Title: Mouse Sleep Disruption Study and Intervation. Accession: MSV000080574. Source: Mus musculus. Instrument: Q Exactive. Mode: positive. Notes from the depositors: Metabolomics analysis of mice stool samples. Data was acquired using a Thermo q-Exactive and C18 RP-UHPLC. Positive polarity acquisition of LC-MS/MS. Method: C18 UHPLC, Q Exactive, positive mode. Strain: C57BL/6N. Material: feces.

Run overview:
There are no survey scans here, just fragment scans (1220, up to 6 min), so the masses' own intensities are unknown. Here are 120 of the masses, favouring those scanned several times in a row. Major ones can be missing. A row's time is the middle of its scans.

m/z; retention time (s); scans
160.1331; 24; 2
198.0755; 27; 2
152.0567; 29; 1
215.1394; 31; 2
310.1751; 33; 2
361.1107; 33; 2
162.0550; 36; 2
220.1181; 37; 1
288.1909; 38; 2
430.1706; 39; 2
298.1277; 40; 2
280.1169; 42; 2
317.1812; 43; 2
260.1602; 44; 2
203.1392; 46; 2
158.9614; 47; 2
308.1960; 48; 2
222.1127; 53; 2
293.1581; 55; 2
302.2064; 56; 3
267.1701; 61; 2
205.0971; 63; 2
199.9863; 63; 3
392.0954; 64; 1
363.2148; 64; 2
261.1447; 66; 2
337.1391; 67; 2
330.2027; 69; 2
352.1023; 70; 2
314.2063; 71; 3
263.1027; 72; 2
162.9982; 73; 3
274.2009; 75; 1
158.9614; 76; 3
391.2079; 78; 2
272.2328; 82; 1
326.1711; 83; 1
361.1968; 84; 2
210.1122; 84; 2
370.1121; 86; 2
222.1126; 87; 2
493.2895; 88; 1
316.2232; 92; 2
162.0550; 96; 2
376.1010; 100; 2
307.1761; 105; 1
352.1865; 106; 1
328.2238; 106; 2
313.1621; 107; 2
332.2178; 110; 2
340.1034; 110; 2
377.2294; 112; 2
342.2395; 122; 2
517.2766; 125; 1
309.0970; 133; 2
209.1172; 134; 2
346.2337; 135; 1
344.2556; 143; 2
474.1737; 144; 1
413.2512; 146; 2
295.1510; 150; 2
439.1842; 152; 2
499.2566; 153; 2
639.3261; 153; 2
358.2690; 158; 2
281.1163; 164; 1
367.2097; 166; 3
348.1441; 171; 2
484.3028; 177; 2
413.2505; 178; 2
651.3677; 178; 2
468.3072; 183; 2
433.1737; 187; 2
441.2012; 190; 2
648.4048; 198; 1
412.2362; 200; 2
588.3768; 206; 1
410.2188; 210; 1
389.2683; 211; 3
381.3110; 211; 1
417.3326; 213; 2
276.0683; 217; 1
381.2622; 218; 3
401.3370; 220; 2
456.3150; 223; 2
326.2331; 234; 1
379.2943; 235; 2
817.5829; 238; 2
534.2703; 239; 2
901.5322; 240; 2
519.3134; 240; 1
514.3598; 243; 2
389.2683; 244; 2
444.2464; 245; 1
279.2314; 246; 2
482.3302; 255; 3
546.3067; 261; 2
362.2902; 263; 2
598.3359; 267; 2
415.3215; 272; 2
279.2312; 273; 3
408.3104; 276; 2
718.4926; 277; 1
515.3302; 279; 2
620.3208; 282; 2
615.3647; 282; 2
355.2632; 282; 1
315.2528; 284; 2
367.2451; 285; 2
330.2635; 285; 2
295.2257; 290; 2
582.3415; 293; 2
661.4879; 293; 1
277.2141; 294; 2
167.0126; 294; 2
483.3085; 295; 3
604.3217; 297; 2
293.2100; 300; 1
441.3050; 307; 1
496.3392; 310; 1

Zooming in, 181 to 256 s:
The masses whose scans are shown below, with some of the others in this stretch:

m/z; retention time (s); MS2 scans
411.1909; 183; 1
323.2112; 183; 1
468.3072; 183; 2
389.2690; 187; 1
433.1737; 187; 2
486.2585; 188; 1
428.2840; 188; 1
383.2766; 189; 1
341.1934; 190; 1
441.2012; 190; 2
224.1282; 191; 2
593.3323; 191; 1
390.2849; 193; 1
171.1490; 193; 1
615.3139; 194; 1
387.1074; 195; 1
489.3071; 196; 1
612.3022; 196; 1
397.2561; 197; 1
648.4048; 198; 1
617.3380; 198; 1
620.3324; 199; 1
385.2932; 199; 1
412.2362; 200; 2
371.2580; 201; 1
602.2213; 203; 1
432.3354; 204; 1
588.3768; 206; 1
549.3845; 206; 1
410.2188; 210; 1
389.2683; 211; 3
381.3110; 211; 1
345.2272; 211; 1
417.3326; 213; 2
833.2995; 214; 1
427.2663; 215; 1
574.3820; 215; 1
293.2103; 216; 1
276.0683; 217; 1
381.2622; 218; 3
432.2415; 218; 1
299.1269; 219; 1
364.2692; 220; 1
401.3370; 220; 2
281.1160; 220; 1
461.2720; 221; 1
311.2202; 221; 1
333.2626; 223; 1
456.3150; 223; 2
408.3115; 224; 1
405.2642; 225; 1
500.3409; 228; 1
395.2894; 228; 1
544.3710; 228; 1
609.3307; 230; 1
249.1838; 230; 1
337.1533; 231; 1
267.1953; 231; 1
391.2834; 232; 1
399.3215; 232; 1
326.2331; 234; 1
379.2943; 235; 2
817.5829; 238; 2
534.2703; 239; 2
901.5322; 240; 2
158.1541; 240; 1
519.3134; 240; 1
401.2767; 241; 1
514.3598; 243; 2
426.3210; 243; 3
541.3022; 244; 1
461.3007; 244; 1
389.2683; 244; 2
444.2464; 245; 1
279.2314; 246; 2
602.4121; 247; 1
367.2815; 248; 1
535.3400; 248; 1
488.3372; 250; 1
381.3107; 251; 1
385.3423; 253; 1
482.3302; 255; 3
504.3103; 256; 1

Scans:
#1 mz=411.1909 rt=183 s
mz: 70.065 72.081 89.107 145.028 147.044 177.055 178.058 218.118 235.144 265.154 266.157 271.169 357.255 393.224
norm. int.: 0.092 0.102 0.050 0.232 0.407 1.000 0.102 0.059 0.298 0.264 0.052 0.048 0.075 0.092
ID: Tentatively COc1cc(C=CC(=O)NCCCCNC(=O)C=Cc2ccc(O)cc2)ccc1O (C23H26N2O5, [M+H]+). Class: Cinnamic acids and derivatives.
Candidates for C23H26N2O5 [M+H]+, with the chance of each:
  COc1cc(C=CC(=O)NCCCCNC(=O)C=Cc2ccc(O)cc2)ccc1O (70%)
  Coumaroyl feruloylputrescine, COc1cc(C=CC(=O)N(CCCCN)C(=O)C=Cc2ccc(O)cc2)ccc1O (4%)
  none of these (26%)
Peak formulas, by exact mass:
  70.065: C4H8N+
  72.081: C4H10N+
  89.107: C4H13N2+
  145.028: C9H5O2+
  147.044: C9H7O2+
  177.055: C10H9O3+
  218.118: C13H16NO2+
  235.144: C13H19N2O2+
  265.154: C14H21N2O3+
  271.169: C18H23O2+

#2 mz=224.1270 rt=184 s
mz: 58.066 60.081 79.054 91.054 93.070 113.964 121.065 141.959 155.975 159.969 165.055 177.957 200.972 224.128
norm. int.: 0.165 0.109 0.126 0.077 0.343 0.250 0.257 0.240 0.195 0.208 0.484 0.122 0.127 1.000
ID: The ion is C12H18NO3+.
Peak formulas, by exact mass:
  58.066: C3H8N+
  60.081: C3H10N+
  79.054: C6H7+
  91.054: C7H7+
  93.070: C7H9+
  121.065: C8H9O+
  165.055: C9H9O3+
  224.128: C12H18NO3+ precursor

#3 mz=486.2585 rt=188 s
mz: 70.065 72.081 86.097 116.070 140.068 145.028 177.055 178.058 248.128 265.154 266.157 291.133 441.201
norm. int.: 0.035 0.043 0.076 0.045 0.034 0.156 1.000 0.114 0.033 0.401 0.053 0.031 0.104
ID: Tentative composition C26H36N3O6+. Another ion of the same compound would help confirm this.
Peak formulas, by exact mass:
  72.081: C4H10N+
  86.097: C5H12N+
  116.070: C5H10NO2+
  145.028: C9H5O2+
  177.055: C10H9O3+
  265.154: C14H21N2O3+
  441.201: C24H29N2O6+

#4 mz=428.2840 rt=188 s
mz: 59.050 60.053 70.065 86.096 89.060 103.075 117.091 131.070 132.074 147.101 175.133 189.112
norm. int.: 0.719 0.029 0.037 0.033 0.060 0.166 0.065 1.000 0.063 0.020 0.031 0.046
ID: Ion C19H42NO9+, likely [M+NH4]+ of C19H38O9; structure open.
Peak formulas, by exact mass:
  59.050: C3H7O+
  89.060: C4H9O2+
  103.075: C5H11O2+
  117.091: C6H13O2+
  131.070: C6H11O3+
  189.112: C9H17O4+

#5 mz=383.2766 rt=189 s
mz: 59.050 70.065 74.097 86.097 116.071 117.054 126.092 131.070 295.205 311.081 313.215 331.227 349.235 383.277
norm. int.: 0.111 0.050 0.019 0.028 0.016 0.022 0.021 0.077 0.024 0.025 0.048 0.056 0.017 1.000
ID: By mass alone: 117.054 C5H9O3+, 116.071 C5H10NO2+, 86.097 C5H12N+, 74.097 C4H12N+, 70.065 C4H8N+, 59.050 C3H7O+. Possible markers: 86.097 (leucine or isoleucine immonium), 70.065 (proline immonium). No formula scored well. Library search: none.

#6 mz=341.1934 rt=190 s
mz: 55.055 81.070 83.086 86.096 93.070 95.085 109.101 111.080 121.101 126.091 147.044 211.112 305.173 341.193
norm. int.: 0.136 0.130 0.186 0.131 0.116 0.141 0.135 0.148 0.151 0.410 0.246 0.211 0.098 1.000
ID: Precursor loses 2 H2O to 305.173. By mass alone: 121.101 C9H13+, 109.101 C8H13+, 95.085 C7H11+, 93.070 C7H9+, 86.096 C5H12N+, 83.086 C6H11+, 81.070 C6H9+, 55.055 C4H7+. Possible markers: 86.096 (leucine or isoleucine immonium). No formula scored well. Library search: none.

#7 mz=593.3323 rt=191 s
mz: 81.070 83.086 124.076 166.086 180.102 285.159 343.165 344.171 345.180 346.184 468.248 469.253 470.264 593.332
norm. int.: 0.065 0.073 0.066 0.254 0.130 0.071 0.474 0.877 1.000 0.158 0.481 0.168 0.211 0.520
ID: Tentatively Urobilinogen, CCC1=C(C)C(Cc2[nH]c(Cc3[nH]c(CC4NC(=O)C(C)=C4CC)c(C)c3CCC(=O)O)c(CCC(=O)O)c2C)NC1=O (C33H44N4O6, [M+H]+). Class: Tetrapyrroles and derivatives.
Candidates for C33H44N4O6 [M+H]+, with the chance of each:
  Urobilinogen, CCC1=C(C)C(Cc2[nH]c(Cc3[nH]c(CC4NC(=O)C(C)=C4CC)c(C)c3CCC(=O)O)c(CCC(=O)O)c2C)NC1=O (52%)
  none of these (48%)
Peak formulas, by exact mass:
  81.070: C6H9+
  83.086: C6H11+
  124.076: C7H10NO+
  166.086: C9H12NO2+
  180.102: C10H14NO2+
  285.159: C17H21N2O2+
  343.165: C19H23N2O4+
  345.180: C19H25N2O4+
  468.248: C26H34N3O5+
  470.264: C26H36N3O5+
  593.332: C33H45N4O6+ precursor

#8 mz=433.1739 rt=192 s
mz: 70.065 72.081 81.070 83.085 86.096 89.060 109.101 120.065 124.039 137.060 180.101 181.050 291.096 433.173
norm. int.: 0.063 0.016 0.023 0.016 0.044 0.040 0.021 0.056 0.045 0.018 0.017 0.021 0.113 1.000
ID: Comes out with scan 1, and the two masses fit one molecule, C23H26N2O5, as [M+H]+ there and [M+Na]+ here. Tentatively COc1cc(C=CC(=O)NCCCCNC(=O)C=Cc2ccc(O)cc2)ccc1O (C23H26N2O5, [M+Na]+). Class: Cinnamic acids and derivatives. Another ion of the same compound would help confirm this.
Peak formulas, by exact mass:
  70.065: C4H8N+
  72.081: C4H10N+
  81.070: C6H9+
  83.085: C6H11+
  86.096: C5H12N+
  109.101: C8H13+
  120.065: C4H10NO3+
  124.039: C6H6NO2+
  137.060: C8H9O2+
  180.101: C10H14NO2+
  181.050: C9H9O4+
  433.173: C23H26N2NaO5+ precursor

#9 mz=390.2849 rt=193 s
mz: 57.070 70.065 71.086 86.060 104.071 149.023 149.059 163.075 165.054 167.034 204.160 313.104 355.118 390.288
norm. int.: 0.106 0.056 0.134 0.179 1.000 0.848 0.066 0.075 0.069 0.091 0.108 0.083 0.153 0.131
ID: By mass alone: 104.071 C4H10NO2+, 86.060 C4H8NO+, 71.086 C5H11+, 70.065 C4H8N+, 57.070 C4H9+. No formula scored well. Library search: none.

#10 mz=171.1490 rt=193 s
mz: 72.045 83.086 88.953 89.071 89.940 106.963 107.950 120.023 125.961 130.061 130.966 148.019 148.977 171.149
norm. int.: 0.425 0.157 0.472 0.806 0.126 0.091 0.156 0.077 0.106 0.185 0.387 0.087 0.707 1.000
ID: Tentatively 3-Cyclohexyl-1,1-dimethylurea, CN(C)C(=O)NC1CCCCC1 (C9H18N2O, [M+H]+).

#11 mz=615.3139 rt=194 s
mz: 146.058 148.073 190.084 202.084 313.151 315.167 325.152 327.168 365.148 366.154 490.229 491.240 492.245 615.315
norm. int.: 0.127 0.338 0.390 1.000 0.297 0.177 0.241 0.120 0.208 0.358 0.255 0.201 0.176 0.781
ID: Elutes with scan 7, and together they fit one molecule, C33H44N4O6, as [M+H]+ there and [M+Na]+ here. Tentatively Urobilinogen, CCC1=C(C)C(Cc2[nH]c(Cc3[nH]c(CC4NC(=O)C(C)=C4CC)c(C)c3CCC(=O)O)c(CCC(=O)O)c2C)NC1=O (C33H44N4O6, [M+Na]+). Class: Tetrapyrroles and derivatives.
Candidates for C33H44N4O6 [M+Na]+, with the chance of each:
  Urobilinogen, CCC1=C(C)C(Cc2[nH]c(Cc3[nH]c(CC4NC(=O)C(C)=C4CC)c(C)c3CCC(=O)O)c(CCC(=O)O)c2C)NC1=O (64%)
  CCC1=C(C)C(Cc2[nH]c(Cc3[nH]c(CC4NC(=O)C(CC)=C4C)c(C)c3CCC(=O)O)c(CCC(=O)O)c2C)NC1=O (4%)
  none of these (32%)
Peak formulas, by exact mass:
  146.058: C7H9NNaO+
  148.073: C7H11NNaO+
  190.084: C9H13NNaO2+
  202.084: C10H13NNaO2+
  490.229: C26H33N3NaO5+
  492.245: C26H35N3NaO5+
  615.315: C33H44N4NaO6+ precursor

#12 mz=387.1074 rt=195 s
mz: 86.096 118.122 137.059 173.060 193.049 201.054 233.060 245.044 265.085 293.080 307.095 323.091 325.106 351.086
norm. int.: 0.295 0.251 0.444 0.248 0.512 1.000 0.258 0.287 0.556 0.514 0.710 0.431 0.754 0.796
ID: Precursor loses 2 H2O to 351.086, CH2O2 + H2O to 323.091. By mass alone: 118.122 C6H16NO+, 86.096 C5H12N+. Possible markers: 86.096 (leucine or isoleucine immonium). Candidate ion formulas, none certain: C21H15N4O4+, score 0.09. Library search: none.

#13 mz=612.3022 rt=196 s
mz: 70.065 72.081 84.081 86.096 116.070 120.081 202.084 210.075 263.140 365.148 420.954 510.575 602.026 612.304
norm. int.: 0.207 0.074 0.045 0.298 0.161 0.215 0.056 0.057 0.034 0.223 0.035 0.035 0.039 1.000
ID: Tentative composition C34H43N3NaO6+. Another ion of the same compound would help confirm this.
Peak formulas, by exact mass:
  70.065: C4H8N+
  72.081: C4H10N+
  84.081: C5H10N+
  86.096: C5H12N+
  116.070: C5H10NO2+
  120.081: C8H10N+
  202.084: C10H13NNaO2+
  210.075: C10H12NO4+
  612.304: C34H43N3NaO6+ precursor

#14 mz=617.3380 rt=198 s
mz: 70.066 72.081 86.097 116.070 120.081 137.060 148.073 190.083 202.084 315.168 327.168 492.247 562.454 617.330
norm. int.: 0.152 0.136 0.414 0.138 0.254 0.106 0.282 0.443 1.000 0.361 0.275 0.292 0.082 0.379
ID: By mass alone: 120.081 C8H10N+, 116.070 C5H10NO2+, 86.097 C5H12N+, 72.081 C4H10N+, 70.066 C4H8N+. Possible markers: 120.081 (phenylalanine immonium), 86.097 (leucine or isoleucine immonium), 70.066 (proline immonium). No formula scored well. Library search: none.

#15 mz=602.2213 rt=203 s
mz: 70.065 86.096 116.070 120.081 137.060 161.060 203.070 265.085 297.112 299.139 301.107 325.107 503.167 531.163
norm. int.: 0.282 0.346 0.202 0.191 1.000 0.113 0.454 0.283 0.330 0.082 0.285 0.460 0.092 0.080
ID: The ion is C30H36NO12+.
Peak formulas, by exact mass:
  137.060: C8H9O2+
  161.060: C10H9O2+
  203.070: C12H11O3+
  265.085: C17H13O3+
  297.112: C18H17O4+
  301.107: C17H17O5+
  325.107: C19H17O5+
  503.167: C29H27O8+
  531.163: C30H27O9+

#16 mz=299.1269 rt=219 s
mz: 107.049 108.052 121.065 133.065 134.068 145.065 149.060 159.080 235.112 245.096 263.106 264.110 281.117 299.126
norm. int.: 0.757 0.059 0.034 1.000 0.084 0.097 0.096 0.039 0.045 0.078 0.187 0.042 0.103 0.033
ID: [M+H]+, C18H18O4, O=C1OCC(Cc2cccc(O)c2)C1Cc1cccc(O)c1, Enterolactone [level 2].
Peak formulas, by exact mass:
  107.049: C7H7O+ from *Cc1cccc(O)c1
  121.065: C8H9O+
  133.065: C9H9O+
  145.065: C10H9O+
  149.060: C9H9O2+
  159.080: C11H11O+
  235.112: C17H15O+
  245.096: C18H13O+
  263.106: C18H15O2+
  281.117: C18H17O3+
  299.126: C18H19O4+ precursor

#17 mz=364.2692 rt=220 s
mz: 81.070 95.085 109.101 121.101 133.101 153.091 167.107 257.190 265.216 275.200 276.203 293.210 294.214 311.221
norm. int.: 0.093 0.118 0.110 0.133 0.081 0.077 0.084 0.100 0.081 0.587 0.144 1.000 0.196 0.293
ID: Ion C18H38NO6+, likely [M+NH4]+ of C18H34O6; structure open. Class: Fatty Acyls.
Candidates for C18H34O6 [M+NH4]+, with the chance of each:
  Phloionic acid, O=C(O)CCCCCCCC(O)C(O)CCCCCCCC(=O)O (46%)
  none of these (54%)
Peak formulas, by exact mass:
  81.070: C6H9+
  95.085: C7H11+
  109.101: C8H13+
  121.101: C9H13+
  133.101: C10H13+
  153.091: C9H13O2+
  167.107: C10H15O2+
  265.216: C17H29O2+
  275.200: C18H27O2+
  293.210: C18H29O3+
  311.221: C18H31O4+

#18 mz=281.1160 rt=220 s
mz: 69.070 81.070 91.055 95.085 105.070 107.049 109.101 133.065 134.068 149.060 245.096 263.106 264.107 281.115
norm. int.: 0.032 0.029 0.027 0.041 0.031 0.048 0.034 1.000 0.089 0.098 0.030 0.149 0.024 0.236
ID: Comes out with scan 16, and together they fit one molecule, C18H18O4, as [M+H]+ there and [M+H-H2O]+ here. The ion is then C18H17O3+.
Peak formulas, by exact mass:
  95.085: C7H11+
  107.049: C7H7O+
  133.065: C9H9O+
  149.060: C9H9O2+
  263.106: C18H15O2+
  281.115: C18H17O3+ precursor

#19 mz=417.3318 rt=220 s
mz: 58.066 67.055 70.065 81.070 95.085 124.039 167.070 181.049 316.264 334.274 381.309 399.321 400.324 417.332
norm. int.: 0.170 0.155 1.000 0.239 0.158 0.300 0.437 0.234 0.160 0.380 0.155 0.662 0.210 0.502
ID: Tentative composition C22H45N2O5+.
Candidates for C22H44N2O5 [M+H]+, with the chance of each:
  CCNCC(O)(CCC(CO)CCCCCCC1CCC(O)C(C)N1)CC(=O)O (11%)
  none of these (89%)
Peak formulas, by exact mass:
  58.066: C3H8N+
  67.055: C5H7+
  70.065: C4H8N+
  81.070: C6H9+
  95.085: C7H11+
  124.039: C6H6NO2+
  167.070: C9H11O3+
  181.049: C9H9O4+
  316.264: C21H34NO+
  334.274: C21H36NO2+
  381.309: C22H41N2O3+
  399.321: C22H43N2O4+
  417.332: C22H45N2O5+ precursor

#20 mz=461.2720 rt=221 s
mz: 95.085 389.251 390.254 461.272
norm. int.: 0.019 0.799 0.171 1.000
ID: Tentatively CCCCCCOCCOCCOCCOCCOCCOCCOCCC(=O)O or a related isomer (C21H42O9, [M+Na]+).
Candidates for C21H42O9 [M+Na]+, with the chance of each:
  CCCCCCOCCOCCOCCOCCOCCOCCOCCC(=O)O (38%)
  CC(O)COC(C)COC(C)COC(C)COC(C)COC(C)COCCC(=O)O (17%)
  CC(O)COC(C)COC(C)COC(C)COC(C)COC(C)COC(C)C(=O)O (in silico) (3%)
  none of these (42%)

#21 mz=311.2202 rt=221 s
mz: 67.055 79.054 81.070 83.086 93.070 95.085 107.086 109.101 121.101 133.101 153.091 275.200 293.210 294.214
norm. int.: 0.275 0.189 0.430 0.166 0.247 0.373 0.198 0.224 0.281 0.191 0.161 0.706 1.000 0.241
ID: Appears at about the same time as scan 17, and together they fit one molecule, C18H34O6, as [M+NH4]+ there and [M+H-2H2O]+ here. That would make the ion C18H31O4+.
Peak formulas, by exact mass:
  67.055: C5H7+
  79.054: C6H7+
  81.070: C6H9+
  83.086: C6H11+
  93.070: C7H9+
  95.085: C7H11+
  107.086: C8H11+
  109.101: C8H13+
  121.101: C9H13+
  133.101: C10H13+
  153.091: C9H13O2+
  275.200: C18H27O2+
  293.210: C18H29O3+

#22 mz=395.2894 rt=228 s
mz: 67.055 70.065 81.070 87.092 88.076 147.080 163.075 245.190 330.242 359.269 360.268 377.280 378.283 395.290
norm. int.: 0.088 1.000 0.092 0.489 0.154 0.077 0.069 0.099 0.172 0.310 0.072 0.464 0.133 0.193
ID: The ion is C22H39N2O4+.
Peak formulas, by exact mass:
  67.055: C5H7+
  70.065: C4H8N+
  81.070: C6H9+
  87.092: C4H11N2+
  88.076: C4H10NO+
  147.080: C10H11O+
  163.075: C10H11O2+
  245.190: C17H25O+
  330.242: C21H32NO2+
  359.269: C22H35N2O2+
  377.280: C22H37N2O3+
  395.290: C22H39N2O4+ precursor

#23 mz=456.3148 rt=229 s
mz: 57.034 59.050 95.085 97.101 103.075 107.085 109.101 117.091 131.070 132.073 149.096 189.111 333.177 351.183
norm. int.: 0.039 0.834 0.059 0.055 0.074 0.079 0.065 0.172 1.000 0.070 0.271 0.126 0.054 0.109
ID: Elutes with scan 20, and together they fit one molecule, C21H42O9, as [M+Na]+ there and [M+NH4]+ here. The ion is then C21H46NO9+.
Candidates for C21H42O9 [M+NH4]+, with the chance of each:
  CC(O)COC(C)COC(C)COC(C)COC(C)COC(C)COC(C)C(=O)O (in silico) (14%)
  none of these (86%)
Peak formulas, by exact mass:
  59.050: C3H7O+
  95.085: C7H11+
  97.101: C7H13+
  103.075: C5H11O2+
  107.085: C8H11+
  109.101: C8H13+
  117.091: C6H13O2+
  131.070: C6H11O3+
  149.096: C10H13O+
  189.111: C9H17O4+

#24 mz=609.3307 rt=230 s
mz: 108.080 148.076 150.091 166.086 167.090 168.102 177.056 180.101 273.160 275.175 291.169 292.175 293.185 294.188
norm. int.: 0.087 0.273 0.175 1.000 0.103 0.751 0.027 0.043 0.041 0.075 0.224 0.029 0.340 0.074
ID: The ion is C33H45N4O7+. Class: Tetrapyrroles and derivatives.
Peak formulas, by exact mass:
  108.080: C7H10N+
  148.076: C9H10NO+
  150.091: C9H12NO+
  166.086: C9H12NO2+
  168.102: C9H14NO2+
  180.101: C10H14NO2+
  273.160: C16H21N2O2+
  275.175: C16H23N2O2+
  291.169: C16H23N2O3+
  293.185: C16H25N2O3+

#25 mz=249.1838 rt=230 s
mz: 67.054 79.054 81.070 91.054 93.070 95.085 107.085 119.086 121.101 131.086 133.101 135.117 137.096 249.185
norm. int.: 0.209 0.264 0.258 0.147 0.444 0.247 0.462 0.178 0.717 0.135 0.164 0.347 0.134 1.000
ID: The ion is C16H25O2+.
Peak formulas, by exact mass:
  67.054: C5H7+
  79.054: C6H7+
  81.070: C6H9+
  91.054: C7H7+
  93.070: C7H9+
  95.085: C7H11+
  107.085: C8H11+
  119.086: C9H11+
  121.101: C9H13+
  131.086: C10H11+
  133.101: C10H13+
  135.117: C10H15+
  137.096: C9H13O+
  249.185: C16H25O2+ precursor

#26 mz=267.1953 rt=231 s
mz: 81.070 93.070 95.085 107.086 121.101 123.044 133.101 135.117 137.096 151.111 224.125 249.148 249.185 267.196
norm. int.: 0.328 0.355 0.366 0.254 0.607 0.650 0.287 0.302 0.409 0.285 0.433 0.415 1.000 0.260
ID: The ion is C16H27O3+.
Peak formulas, by exact mass:
  81.070: C6H9+
  93.070: C7H9+
  95.085: C7H11+
  107.086: C8H11+
  121.101: C9H13+
  123.044: C7H7O2+
  133.101: C10H13+
  135.117: C10H15+
  137.096: C9H13O+
  151.111: C10H15O+
  249.185: C16H25O2+
  267.196: C16H27O3+ precursor

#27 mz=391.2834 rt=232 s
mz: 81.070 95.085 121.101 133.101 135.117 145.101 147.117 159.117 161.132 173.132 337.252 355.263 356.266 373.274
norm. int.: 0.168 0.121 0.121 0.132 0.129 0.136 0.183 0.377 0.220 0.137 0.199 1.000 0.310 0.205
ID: Ion C24H39O4+, likely [M+H-H2O]+ of C24H40O5; structure open. Class: Steroids and steroid derivatives.
Candidates, with the chance of each:
  3alpha,12alpha-Dihydroxy-5beta-chol-8-en-24-oic Acid, CC(CCC(=O)O)C1CCC2C3=C(CC(O)C21C)C1(C)CCC(O)CC1CC3 as [M+H]+ (16%)
  cholic acid, CC(CCC(=O)O)C1CCC2C3C(O)CC4CC(O)CCC4(C)C3CC(O)C12C as [M+H-H2O]+ (10%)
  avicholic acid, CC(CCC(=O)O)C1C(O)CC2C3C(O)CC4CC(O)CCC4(C)C3CCC21C as [M+H-H2O]+ (3%)
  none of these (71%)
Peak formulas, by exact mass:
  81.070: C6H9+
  95.085: C7H11+
  121.101: C9H13+
  133.101: C10H13+
  135.117: C10H15+
  145.101: C11H13+
  147.117: C11H15+
  159.117: C12H15+
  161.132: C12H17+
  173.132: C13H17+
  337.252: C24H33O+
  355.263: C24H35O2+
  373.274: C24H37O3+

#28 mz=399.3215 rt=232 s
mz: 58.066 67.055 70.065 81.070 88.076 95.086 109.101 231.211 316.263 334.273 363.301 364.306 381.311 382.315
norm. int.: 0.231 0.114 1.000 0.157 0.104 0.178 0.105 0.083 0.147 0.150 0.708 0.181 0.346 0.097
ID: Ion C22H43N2O4+, likely [M+H]+ of C22H42N2O4; structure open.
Peak formulas, by exact mass:
  58.066: C3H8N+
  67.055: C5H7+
  70.065: C4H8N+
  81.070: C6H9+
  88.076: C4H10NO+
  95.086: C7H11+
  109.101: C8H13+
  316.263: C21H34NO+
  334.273: C21H36NO2+
  363.301: C22H39N2O2+
  381.311: C22H41N2O3+

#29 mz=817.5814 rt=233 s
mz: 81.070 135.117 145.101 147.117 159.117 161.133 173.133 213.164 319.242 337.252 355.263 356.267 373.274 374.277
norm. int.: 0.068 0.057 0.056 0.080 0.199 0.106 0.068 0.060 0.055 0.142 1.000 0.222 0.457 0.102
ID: The ion is C48H81O10+. Class: Steroids and steroid derivatives.
Peak formulas, by exact mass:
  81.070: C6H9+
  135.117: C10H15+
  145.101: C11H13+
  147.117: C11H15+
  159.117: C12H15+
  161.133: C12H17+
  173.133: C13H17+
  213.164: C16H21+
  319.242: C24H31+
  337.252: C24H33O+
  355.263: C24H35O2+
  373.274: C24H37O3+

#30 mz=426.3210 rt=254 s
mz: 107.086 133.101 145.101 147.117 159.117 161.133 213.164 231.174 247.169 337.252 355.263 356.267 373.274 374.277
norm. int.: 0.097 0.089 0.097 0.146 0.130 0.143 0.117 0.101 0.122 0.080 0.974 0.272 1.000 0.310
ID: cholic acid, C24H40O5, [M+NH4]+, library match (level 2). SMILES C12(C)CCC(O)CC1CC(O)C1C2CC(O)C2(C)C(C(C)CCC(=O)O)CCC12.
Peak formulas, by exact mass:
  107.086: C8H11+
  133.101: C10H13+
  145.101: C11H13+
  147.117: C11H15+
  159.117: C12H15+
  161.133: C12H17+
  213.164: C16H21+
  337.252: C24H33O+
  355.263: C24H35O2+
  373.274: C24H37O3+

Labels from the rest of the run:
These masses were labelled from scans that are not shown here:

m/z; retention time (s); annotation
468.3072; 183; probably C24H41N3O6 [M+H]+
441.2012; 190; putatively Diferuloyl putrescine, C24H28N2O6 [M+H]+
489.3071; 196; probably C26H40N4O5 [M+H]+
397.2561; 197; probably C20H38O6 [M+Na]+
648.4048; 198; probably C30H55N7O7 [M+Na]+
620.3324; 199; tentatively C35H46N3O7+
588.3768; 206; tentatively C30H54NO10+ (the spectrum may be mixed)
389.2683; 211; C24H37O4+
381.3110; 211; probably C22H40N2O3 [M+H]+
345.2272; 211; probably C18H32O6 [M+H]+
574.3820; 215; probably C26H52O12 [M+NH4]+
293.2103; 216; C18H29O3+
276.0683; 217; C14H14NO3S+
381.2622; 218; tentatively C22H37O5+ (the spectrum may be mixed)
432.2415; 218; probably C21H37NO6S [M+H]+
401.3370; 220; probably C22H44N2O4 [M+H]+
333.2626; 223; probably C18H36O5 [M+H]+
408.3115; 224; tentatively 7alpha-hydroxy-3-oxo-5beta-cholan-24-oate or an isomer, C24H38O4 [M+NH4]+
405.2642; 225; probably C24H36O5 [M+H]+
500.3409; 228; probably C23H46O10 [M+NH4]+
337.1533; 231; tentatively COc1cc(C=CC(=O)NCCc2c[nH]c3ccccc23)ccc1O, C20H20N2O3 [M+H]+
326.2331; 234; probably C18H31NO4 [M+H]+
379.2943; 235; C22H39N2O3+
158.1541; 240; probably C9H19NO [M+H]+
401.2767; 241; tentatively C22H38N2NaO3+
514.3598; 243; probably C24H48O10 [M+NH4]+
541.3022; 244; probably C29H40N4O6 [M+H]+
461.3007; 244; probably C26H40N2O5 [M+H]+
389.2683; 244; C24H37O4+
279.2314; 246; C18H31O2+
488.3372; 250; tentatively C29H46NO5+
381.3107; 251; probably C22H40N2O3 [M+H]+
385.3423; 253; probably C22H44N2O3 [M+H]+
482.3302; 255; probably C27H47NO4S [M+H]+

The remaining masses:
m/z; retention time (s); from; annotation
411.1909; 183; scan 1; tentatively COc1cc(C=CC(=O)NCCCCNC(=O)C=Cc2ccc(O)cc2)ccc1O, C23H26N2O5 [M+H]+
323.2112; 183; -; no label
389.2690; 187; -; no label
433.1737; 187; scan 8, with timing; probably [M+Na]+ of the molecule that gives 411.1909 (C23H26N2O5)
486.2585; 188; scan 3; tentatively C26H36N3O6+
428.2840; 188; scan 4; probably C19H38O9 [M+NH4]+
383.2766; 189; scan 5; no label
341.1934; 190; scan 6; no label
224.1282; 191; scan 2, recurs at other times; C12H18NO3+ (perhaps background, or a peak's tail)
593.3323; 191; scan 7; tentatively Urobilinogen, C33H44N4O6 [M+H]+
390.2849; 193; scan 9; no label
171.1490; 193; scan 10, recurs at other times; tentatively 3-Cyclohexyl-1,1-dimethylurea, C9H18N2O [M+H]+ (perhaps background, or a peak's tail)
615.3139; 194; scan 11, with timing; probably [M+Na]+ of the molecule that gives 593.3323 (tentatively Urobilinogen)
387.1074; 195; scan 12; no label
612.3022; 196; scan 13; tentatively C34H43N3NaO6+
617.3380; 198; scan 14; no label
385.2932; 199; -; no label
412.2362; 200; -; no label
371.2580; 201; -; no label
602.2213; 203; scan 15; C30H36NO12+
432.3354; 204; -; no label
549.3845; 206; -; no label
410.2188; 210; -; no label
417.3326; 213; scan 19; tentatively C22H45N2O5+
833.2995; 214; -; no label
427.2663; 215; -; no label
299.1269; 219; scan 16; putatively Enterolactone, C18H18O4 [M+H]+
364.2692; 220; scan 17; probably C18H34O6 [M+NH4]+
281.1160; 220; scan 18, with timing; probably [M+H-H2O]+ of the molecule that gives 299.1269 (putatively Enterolactone)
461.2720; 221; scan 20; tentatively CCCCCCOCCOCCOCCOCCOCCOCCOCCC(=O)O or an isomer, C21H42O9 [M+Na]+, usually a lab contaminant
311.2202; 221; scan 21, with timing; probably [M+H-2H2O]+ of the molecule that gives 364.2692 (C18H34O6)
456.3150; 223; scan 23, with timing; probably [M+NH4]+ of the molecule that gives 461.2720 (tentatively CCCCCCOCCOCCOCCOCCOCCOCCOCCC(=O)O or an isomer), usually a lab contaminant
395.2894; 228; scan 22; C22H39N2O4+
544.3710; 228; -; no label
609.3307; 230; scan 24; C33H45N4O7+
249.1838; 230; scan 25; C16H25O2+
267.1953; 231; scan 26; C16H27O3+
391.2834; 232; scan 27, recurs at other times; probably C24H40O5 [M+H-H2O]+ (perhaps background, or a peak's tail)
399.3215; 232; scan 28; probably C22H42N2O4 [M+H]+
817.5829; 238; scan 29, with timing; probably [2M+H]+ of the molecule that gives 426.3210 (putatively cholic acid)
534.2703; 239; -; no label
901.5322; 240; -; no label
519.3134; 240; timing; probably [M+Na]+ of the molecule that gives 514.3598 (C24H48O10)
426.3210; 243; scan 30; putatively cholic acid, C24H40O5 [M+NH4]+
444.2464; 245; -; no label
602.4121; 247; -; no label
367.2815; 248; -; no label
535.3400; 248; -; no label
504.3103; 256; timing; probably [M+Na]+ of the molecule that gives 482.3302 (C27H47NO4S)

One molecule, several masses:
- At 183 s, 2 masses probably come from one molecule, tentatively COc1cc(C=CC(=O)NCCCCNC(=O)C=Cc2ccc(O)cc2)ccc1O (C23H26N2O5): 411.1909 [M+H]+ and 433.1737 [M+Na]+.
- At 191 s, 2 masses probably come from one molecule, tentatively Urobilinogen (C33H44N4O6): 593.3323 [M+H]+ and 615.3139 [M+Na]+.
- At 219 s, 2 masses probably come from one molecule, putatively Enterolactone (C18H18O4): 299.1269 [M+H]+ and 281.1160 [M+H-H2O]+.
- At 220 s, 2 masses probably come from one molecule, C18H34O6: 364.2692 [M+NH4]+ and 311.2202 [M+H-2H2O]+.
- At 221 s, 2 masses probably come from one molecule, tentatively CCCCCCOCCOCCOCCOCCOCCOCCOCCC(=O)O or an isomer (C21H42O9), usually a lab contaminant: 461.2720 [M+Na]+ and 456.3150 [M+NH4]+.
- At 243 s, 2 masses probably come from one molecule, C24H48O10: 514.3598 [M+NH4]+ and 519.3134 [M+Na]+.
- At 243 s, 2 masses probably come from one molecule, putatively cholic acid (C24H40O5): 426.3210 [M+NH4]+ and 817.5829 [2M+H]+.
- At 255 s, 2 masses probably come from one molecule, C27H47NO4S: 482.3302 [M+H]+ and 504.3103 [M+Na]+.